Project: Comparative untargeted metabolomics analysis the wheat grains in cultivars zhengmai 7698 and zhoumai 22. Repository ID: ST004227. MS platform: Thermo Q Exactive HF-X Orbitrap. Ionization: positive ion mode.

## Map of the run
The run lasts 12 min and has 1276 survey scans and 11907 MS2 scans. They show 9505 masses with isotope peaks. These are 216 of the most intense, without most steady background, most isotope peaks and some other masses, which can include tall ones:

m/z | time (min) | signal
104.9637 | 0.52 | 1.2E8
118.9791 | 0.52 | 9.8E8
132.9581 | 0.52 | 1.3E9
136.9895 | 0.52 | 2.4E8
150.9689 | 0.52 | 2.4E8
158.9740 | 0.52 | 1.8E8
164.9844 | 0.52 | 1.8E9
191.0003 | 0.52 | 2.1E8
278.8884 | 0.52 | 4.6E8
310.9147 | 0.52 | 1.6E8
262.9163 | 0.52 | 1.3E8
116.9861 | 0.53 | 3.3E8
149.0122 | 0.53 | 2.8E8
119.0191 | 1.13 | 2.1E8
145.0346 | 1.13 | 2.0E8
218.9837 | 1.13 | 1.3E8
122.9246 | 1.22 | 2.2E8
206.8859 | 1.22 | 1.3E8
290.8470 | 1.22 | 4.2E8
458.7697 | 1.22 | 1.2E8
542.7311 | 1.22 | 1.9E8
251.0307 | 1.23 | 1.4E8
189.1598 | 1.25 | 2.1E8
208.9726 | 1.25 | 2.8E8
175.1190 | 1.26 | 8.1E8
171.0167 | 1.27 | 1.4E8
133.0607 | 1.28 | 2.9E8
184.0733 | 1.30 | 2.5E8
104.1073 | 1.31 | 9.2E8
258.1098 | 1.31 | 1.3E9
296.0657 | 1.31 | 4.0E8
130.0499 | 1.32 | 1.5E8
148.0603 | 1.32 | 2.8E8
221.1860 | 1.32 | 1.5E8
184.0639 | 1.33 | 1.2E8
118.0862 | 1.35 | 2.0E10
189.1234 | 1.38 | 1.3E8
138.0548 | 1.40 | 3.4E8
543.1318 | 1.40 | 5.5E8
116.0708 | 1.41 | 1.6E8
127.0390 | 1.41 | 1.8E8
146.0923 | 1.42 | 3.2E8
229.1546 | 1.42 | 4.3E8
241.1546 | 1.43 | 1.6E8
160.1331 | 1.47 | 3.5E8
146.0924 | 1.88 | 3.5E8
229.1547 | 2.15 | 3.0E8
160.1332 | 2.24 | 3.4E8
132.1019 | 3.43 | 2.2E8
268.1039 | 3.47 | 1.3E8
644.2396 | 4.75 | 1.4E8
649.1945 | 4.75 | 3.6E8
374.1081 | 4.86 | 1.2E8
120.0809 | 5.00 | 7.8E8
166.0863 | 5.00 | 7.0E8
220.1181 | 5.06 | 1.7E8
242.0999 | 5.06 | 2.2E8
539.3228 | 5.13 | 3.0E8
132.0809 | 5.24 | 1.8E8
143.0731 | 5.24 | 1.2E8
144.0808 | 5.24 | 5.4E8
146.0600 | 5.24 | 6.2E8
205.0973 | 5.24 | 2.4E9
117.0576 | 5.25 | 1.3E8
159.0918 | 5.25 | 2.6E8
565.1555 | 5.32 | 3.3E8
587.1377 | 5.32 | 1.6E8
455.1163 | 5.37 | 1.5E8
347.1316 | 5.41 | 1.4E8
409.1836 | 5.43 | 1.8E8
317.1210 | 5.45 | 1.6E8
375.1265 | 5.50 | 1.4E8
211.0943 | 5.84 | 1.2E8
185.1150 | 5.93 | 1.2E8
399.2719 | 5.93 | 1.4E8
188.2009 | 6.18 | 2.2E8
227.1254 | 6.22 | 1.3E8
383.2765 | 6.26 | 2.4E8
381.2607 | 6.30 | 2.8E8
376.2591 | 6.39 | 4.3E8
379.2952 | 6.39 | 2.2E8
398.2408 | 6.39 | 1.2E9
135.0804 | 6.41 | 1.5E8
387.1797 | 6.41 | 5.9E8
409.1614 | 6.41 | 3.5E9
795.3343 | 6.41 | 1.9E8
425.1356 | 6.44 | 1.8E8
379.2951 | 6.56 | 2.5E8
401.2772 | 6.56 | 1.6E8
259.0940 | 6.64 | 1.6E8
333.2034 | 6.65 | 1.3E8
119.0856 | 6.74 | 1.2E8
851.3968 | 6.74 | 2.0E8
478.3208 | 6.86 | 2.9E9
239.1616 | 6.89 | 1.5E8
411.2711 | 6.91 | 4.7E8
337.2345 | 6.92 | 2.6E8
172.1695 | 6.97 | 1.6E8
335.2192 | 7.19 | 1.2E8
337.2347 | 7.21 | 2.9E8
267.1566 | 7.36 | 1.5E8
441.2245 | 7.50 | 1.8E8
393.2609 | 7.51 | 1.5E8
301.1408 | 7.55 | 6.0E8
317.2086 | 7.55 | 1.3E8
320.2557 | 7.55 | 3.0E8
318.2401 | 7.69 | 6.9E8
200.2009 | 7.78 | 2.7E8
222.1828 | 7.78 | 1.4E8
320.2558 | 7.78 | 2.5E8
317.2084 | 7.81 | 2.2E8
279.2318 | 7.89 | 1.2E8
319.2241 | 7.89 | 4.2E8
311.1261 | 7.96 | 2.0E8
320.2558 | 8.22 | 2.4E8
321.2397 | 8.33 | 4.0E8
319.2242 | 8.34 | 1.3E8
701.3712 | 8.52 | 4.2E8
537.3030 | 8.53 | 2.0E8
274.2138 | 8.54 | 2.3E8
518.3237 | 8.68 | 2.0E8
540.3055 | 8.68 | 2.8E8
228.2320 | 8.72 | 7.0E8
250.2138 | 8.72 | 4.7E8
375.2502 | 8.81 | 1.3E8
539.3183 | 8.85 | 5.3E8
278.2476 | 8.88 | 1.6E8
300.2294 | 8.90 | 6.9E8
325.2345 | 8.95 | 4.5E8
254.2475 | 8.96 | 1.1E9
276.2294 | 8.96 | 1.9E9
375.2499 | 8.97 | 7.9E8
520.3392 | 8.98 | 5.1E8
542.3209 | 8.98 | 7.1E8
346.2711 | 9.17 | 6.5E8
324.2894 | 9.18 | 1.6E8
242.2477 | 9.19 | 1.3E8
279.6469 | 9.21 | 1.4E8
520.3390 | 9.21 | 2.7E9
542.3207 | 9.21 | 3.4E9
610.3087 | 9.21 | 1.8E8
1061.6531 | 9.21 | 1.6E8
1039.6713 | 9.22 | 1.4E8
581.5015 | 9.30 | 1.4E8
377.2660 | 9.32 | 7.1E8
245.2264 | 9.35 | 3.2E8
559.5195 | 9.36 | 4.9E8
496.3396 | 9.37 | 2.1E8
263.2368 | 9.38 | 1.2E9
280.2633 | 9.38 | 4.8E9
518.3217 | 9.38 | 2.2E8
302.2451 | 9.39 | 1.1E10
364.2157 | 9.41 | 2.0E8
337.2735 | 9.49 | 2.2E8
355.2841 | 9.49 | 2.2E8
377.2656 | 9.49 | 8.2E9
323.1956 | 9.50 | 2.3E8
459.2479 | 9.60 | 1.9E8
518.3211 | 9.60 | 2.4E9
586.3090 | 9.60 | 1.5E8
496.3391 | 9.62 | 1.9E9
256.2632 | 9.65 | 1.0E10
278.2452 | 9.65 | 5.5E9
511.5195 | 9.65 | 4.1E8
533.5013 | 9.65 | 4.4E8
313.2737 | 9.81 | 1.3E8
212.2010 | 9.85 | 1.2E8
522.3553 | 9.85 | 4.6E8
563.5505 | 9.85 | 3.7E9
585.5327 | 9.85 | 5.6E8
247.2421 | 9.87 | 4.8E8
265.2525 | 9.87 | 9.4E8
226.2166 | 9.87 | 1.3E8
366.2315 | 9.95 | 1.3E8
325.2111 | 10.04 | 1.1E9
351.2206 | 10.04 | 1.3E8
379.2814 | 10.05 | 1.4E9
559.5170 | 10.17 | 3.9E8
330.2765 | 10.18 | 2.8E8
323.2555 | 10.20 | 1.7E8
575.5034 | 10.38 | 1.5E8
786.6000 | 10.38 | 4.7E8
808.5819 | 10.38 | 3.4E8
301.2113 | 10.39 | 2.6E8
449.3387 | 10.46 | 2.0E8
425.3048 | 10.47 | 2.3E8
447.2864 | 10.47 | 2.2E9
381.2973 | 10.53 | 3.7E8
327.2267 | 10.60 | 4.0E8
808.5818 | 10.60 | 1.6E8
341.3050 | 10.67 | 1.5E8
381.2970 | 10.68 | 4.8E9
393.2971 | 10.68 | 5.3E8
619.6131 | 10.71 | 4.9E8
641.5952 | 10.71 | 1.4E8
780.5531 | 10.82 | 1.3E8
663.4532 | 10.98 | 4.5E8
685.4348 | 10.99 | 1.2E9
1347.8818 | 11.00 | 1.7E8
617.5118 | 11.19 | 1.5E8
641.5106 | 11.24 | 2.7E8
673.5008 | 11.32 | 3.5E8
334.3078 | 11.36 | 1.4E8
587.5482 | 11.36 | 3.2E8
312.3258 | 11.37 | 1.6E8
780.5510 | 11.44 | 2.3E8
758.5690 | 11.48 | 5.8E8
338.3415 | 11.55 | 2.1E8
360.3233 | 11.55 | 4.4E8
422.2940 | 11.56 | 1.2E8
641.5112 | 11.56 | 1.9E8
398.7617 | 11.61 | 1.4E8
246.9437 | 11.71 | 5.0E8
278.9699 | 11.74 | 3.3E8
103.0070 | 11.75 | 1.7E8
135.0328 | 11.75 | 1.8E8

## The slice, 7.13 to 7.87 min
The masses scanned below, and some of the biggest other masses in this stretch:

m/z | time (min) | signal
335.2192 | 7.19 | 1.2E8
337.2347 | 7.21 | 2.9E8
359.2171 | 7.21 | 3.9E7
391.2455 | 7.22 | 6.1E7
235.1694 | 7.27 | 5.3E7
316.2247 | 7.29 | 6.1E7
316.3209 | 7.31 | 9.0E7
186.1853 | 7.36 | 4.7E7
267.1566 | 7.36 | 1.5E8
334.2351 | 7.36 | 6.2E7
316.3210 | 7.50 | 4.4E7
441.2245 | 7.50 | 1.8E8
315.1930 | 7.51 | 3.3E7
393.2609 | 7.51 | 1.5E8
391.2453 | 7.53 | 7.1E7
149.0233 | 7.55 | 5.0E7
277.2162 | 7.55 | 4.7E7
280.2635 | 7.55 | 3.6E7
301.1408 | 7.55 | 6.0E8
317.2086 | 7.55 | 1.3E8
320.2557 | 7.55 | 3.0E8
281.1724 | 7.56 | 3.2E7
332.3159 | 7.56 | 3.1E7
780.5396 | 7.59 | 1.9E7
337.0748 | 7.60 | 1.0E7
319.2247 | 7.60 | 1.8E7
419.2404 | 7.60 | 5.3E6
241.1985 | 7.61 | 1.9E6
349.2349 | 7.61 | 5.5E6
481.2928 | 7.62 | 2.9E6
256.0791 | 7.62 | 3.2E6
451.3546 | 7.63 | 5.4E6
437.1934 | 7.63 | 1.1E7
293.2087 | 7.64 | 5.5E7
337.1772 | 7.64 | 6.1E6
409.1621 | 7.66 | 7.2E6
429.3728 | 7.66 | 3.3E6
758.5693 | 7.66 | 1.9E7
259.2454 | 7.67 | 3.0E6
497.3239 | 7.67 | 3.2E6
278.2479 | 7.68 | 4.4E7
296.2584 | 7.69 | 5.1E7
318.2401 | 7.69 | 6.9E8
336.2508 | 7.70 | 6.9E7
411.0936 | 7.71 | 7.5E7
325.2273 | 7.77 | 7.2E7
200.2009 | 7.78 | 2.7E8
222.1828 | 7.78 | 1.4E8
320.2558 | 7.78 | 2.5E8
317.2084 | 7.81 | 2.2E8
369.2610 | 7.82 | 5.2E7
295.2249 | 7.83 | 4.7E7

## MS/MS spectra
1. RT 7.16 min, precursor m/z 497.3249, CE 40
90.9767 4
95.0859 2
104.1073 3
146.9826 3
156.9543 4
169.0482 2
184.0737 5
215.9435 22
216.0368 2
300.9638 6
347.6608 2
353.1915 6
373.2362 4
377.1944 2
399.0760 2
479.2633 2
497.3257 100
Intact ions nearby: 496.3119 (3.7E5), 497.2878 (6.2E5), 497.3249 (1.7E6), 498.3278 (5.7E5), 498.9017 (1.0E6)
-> Low-mass fragments fit 104.1073 C5H14NO+, 95.0859 C7H11+. No formula scored well. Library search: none.

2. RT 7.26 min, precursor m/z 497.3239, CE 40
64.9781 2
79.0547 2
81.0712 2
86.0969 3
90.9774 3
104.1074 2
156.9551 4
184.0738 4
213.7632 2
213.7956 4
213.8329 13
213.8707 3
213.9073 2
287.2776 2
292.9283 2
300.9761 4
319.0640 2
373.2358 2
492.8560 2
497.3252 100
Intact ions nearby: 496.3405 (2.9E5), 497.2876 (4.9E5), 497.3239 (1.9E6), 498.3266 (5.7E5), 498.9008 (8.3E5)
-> Low-mass fragments fit 104.1074 C5H14NO+, 86.0969 C5H12N+, 79.0547 C6H7+. No formula scored well. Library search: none.

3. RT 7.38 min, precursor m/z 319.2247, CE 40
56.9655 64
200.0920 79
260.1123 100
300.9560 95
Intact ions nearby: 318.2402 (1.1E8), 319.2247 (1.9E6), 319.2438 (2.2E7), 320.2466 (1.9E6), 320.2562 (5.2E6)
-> The ion is C18H32NaO3+. Another ion of the same compound would help confirm this. The spectrum may be mixed.

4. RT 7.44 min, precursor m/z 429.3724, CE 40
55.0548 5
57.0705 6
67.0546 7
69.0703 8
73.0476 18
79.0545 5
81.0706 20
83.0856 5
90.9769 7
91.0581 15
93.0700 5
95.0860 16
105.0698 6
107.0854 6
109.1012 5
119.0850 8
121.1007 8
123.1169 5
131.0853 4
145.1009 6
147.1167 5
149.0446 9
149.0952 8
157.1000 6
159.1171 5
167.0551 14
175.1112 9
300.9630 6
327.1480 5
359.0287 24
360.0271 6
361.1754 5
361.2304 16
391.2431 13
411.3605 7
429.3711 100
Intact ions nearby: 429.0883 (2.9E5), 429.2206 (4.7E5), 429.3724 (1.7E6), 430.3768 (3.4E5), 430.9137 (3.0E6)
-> Low-mass fragments fit 159.1171 C12H15+, 147.1167 C11H15+, 145.1009 C11H13+, 131.0853 C10H11+, 123.1169 C9H15+, 109.1012 C8H13+, 107.0854 C8H11+, 105.0698 C8H9+, 95.0860 C7H11+, 93.0700 C7H9+, 83.0856 C6H11+, 81.0706 C6H9+, 79.0545 C6H7+, 69.0703 C5H9+, 67.0546 C5H7+, 57.0705 C4H9+, 55.0548 C4H7+. No formula scored well. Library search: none.

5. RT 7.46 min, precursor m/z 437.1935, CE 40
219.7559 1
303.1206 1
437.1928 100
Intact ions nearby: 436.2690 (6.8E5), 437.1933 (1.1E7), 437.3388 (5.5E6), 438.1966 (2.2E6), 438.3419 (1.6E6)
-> Tentative composition C24H30NaO6+. A better scan would help confirm this.
Assigned peaks: 303.1206 = C15H20NaO5+; 437.1928 = precursor
Structure candidates for C24H30O6 [M+Na]+, most likely first: 0.15 CCc1ccc(C2OC3COC(c4ccc(CC)cc4)OC3C(C(O)CO)O2)cc1; 0.05 Dimethyldibenzylidene sorbitol, Cc1ccc(C2OC3COC(c4ccc(C)c(C)c4)OC3C(C(O)CO)O2)cc1C; 0.80 other

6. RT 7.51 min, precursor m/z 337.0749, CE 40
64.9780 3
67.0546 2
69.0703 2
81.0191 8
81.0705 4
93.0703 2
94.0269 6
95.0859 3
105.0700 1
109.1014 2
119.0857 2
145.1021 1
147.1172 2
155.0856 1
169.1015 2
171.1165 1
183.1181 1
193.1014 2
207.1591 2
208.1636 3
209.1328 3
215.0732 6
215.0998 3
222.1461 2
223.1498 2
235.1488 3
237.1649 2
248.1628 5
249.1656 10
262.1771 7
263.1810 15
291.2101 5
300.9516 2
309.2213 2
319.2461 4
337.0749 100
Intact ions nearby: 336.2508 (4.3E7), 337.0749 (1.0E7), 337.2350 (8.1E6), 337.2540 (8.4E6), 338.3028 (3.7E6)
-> Low-mass fragments fit 169.1015 C13H13+, 155.0856 C12H11+, 147.1172 C11H15+, 145.1021 C11H13+, 119.0857 C9H11+, 109.1014 C8H13+, 105.0700 C8H9+, 95.0859 C7H11+, 93.0703 C7H9+, 81.0705 C6H9+, 69.0703 C5H9+, 67.0546 C5H7+. No formula scored well. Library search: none. The spectrum may be mixed.

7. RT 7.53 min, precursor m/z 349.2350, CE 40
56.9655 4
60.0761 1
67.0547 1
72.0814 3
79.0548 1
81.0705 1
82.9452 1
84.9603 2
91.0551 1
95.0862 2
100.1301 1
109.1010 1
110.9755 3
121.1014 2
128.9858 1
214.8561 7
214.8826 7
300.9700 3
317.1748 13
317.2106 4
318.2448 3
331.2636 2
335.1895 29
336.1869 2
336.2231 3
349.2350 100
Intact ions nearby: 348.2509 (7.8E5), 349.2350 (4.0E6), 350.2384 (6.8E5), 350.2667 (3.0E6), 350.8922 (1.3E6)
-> Losses from the precursor: CH4O to 317.2106. Low-mass fragments fit 121.1014 C9H13+, 95.0862 C7H11+, 81.0705 C6H9+, 72.0814 C4H10N+. No formula scored well. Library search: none.

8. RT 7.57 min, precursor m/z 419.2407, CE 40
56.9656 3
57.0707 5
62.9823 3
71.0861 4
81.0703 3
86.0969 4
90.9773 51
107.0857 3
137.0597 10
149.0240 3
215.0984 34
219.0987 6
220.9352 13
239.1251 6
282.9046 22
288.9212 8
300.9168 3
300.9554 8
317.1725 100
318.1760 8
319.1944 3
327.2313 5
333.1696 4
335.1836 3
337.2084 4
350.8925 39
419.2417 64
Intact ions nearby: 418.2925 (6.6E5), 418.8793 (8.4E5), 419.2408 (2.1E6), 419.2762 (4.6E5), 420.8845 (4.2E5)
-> Tentative composition C24H35O6+. Another ion of the same compound would help confirm this.

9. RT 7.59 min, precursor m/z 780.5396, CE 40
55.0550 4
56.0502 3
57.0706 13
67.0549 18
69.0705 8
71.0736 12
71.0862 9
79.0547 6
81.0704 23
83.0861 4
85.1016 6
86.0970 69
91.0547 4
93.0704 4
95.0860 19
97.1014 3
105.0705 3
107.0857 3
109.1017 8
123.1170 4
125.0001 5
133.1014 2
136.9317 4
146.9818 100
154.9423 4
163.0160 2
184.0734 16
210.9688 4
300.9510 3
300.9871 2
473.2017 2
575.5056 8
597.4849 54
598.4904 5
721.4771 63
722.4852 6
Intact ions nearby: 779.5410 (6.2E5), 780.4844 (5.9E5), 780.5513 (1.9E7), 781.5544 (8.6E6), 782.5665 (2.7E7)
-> Low-mass fragments fit 109.1017 C8H13+, 95.0860 C7H11+, 86.0970 C5H12N+, 85.1016 C6H13+, 81.0704 C6H9+, 79.0547 C6H7+, 71.0862 C5H11+, 69.0705 C5H9+, 67.0549 C5H7+, 57.0706 C4H9+. No formula scored well. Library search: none.

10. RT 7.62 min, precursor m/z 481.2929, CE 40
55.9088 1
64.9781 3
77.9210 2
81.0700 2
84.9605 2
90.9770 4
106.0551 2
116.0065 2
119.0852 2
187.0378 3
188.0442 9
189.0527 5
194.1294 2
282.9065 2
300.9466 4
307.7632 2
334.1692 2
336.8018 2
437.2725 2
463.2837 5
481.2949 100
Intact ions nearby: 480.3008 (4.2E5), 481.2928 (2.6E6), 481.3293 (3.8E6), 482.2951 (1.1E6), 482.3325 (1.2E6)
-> Losses from the precursor: H2O to 463.2837. Low-mass fragments fit 119.0852 C9H11+, 81.0700 C6H9+. No formula scored well. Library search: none. The spectrum may be mixed.

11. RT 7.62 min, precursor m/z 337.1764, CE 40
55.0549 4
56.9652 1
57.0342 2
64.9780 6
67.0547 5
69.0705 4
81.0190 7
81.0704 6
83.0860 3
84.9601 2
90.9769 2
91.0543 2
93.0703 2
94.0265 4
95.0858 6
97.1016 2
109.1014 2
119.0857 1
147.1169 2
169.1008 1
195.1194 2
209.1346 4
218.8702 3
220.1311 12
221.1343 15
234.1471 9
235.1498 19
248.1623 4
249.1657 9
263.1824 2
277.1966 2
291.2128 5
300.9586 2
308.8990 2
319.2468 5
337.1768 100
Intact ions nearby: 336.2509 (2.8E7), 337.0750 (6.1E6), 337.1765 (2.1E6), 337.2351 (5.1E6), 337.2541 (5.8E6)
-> Tentative composition C20H26NaO3+. Another ion of the same compound would help confirm this. The spectrum may be mixed.

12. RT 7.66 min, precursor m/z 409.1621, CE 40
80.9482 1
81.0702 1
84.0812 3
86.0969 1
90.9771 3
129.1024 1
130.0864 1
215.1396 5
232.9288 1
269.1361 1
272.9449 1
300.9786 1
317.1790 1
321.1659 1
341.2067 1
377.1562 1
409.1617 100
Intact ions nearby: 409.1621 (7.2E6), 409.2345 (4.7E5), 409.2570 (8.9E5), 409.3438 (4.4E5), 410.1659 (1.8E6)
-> Low-mass fragments fit 86.0969 C5H12N+, 84.0812 C5H10N+, 81.0702 C6H9+. No formula scored well. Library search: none.

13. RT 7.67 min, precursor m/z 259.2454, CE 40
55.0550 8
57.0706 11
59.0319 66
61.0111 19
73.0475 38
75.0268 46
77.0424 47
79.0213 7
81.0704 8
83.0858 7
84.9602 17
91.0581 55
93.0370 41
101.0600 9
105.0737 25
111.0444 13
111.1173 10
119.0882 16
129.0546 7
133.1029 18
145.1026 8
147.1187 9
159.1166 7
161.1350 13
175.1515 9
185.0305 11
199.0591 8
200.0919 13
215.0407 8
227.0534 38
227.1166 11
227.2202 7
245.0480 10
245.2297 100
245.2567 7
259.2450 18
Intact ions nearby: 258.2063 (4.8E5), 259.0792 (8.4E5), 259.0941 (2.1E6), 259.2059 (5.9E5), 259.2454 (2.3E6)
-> Low-mass fragments fit 57.0706 C4H9+, 55.0550 C4H7+. No formula scored well. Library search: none. The spectrum may be mixed.

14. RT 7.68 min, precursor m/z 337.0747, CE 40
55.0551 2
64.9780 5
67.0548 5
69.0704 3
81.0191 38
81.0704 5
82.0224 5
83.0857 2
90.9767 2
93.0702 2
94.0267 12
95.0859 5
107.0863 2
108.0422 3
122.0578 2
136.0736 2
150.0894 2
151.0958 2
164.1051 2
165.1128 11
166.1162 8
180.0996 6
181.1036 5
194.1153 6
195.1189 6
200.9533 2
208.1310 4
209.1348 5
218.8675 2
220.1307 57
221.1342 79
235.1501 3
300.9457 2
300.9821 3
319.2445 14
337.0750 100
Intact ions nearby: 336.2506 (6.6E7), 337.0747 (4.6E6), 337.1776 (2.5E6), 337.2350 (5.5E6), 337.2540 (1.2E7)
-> Low-mass fragments fit 95.0859 C7H11+, 81.0704 C6H9+, 67.0548 C5H7+. No formula scored well. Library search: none. The spectrum may be mixed.

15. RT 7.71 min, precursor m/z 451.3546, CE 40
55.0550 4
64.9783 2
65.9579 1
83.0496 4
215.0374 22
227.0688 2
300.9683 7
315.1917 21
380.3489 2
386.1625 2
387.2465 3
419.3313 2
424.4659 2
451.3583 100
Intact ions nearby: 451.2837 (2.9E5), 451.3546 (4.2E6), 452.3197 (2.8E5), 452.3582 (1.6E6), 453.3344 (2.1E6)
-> The ion is C29H48NaO2+. Another ion of the same compound would help confirm this.

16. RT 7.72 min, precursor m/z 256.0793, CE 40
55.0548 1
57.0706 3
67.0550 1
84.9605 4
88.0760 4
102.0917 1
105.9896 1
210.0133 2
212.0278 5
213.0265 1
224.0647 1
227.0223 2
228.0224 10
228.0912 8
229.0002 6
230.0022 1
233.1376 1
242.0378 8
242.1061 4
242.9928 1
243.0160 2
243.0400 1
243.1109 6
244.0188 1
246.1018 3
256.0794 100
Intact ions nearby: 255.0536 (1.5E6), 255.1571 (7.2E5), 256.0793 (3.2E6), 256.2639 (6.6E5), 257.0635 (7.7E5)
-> Low-mass fragments fit 102.0917 C5H12NO+, 88.0760 C4H10NO+, 67.0550 C5H7+, 57.0706 C4H9+, 55.0548 C4H7+. No formula scored well. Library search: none.

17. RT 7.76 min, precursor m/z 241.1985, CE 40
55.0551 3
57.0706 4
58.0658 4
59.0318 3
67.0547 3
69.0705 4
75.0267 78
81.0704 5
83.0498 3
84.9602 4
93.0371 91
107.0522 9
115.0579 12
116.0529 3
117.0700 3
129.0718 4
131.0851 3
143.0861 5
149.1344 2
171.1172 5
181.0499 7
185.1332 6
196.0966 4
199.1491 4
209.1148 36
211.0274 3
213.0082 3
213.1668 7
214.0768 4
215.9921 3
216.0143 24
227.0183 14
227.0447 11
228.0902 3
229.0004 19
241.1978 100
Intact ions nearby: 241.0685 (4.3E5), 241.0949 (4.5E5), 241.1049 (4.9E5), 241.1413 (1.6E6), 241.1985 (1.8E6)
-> No formula scored well. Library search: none. The spectrum may be mixed.

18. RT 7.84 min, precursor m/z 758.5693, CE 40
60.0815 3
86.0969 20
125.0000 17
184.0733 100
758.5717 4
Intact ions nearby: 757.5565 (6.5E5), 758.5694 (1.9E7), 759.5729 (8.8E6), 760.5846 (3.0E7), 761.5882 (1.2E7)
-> [M+H]+ of PC 34:2, C42H80NO8P (rule-based lipid annotation).
Assigned peaks: 86.0969 = C5H12N+; 125.0000 = C2H6O4P+; 184.0733 = C5H15NO4P+; 758.5717 = precursor

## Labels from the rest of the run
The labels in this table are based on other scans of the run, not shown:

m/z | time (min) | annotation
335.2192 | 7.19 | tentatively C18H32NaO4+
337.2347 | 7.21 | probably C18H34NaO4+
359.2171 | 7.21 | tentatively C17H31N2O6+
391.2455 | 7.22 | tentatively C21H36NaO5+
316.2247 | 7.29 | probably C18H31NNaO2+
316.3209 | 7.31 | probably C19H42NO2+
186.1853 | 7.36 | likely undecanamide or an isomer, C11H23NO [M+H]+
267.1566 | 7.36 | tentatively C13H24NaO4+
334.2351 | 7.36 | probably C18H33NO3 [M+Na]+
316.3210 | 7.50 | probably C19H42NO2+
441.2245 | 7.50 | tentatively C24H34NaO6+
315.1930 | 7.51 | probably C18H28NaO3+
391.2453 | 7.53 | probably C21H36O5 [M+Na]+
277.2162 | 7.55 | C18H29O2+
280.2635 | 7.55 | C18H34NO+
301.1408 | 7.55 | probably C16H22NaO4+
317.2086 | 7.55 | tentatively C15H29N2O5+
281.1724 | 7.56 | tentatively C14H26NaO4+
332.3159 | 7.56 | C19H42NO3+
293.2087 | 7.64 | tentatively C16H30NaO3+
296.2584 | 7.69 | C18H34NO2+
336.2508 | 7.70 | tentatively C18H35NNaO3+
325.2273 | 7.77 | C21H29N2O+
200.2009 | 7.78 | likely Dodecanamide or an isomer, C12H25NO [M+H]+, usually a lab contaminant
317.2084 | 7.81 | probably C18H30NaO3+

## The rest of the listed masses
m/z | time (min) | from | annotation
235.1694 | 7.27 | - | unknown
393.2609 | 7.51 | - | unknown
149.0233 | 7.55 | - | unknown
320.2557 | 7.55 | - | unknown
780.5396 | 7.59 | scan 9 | unknown
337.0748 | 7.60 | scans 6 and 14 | unknown
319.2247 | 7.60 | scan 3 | probably C18H32NaO3+ (the spectrum may be mixed)
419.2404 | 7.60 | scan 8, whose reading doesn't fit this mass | unknown
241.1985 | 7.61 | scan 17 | unknown
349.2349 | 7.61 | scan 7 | unknown
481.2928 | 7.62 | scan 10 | unknown
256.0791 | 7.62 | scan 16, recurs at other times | unknown (perhaps background, or a peak's tail)
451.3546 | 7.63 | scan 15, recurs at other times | probably C29H48NaO2+ (perhaps background, or a peak's tail)
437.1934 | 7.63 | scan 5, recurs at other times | tentatively C24H30NaO6+ (perhaps background, or a peak's tail)
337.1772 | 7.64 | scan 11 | tentatively C20H26NaO3+ (the spectrum may be mixed)
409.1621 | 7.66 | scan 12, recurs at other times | unknown (perhaps background, or a peak's tail)
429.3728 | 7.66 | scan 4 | unknown
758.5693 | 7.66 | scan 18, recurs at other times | PC 34:2, C42H80NO8P [M+H]+ (perhaps background, or a peak's tail)
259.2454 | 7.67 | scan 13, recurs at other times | unknown (perhaps background, or a peak's tail)
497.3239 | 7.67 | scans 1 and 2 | unknown
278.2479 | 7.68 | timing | probably [M+H-H2O]+ of the molecule that gives 296.2584 (C18H33NO2)
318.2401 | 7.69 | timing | probably [M+Na]+ of the molecule that gives 296.2584 (C18H33NO2)
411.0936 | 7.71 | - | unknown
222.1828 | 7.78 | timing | probably [M+Na]+ of the molecule that gives 200.2009 (likely Dodecanamide or an isomer), usually a lab contaminant
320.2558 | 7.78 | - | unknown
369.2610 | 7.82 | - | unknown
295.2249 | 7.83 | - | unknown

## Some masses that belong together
- At 7.69 min, 3 masses probably come from one molecule, C18H33NO2: 296.2584 [M+H]+, 318.2401 [M+Na]+ and 278.2479 [M+H-H2O]+.
- At 7.78 min, 2 masses probably come from one molecule, likely Dodecanamide or an isomer (C12H25NO), usually a lab contaminant: 200.2009 [M+H]+ and 222.1828 [M+Na]+.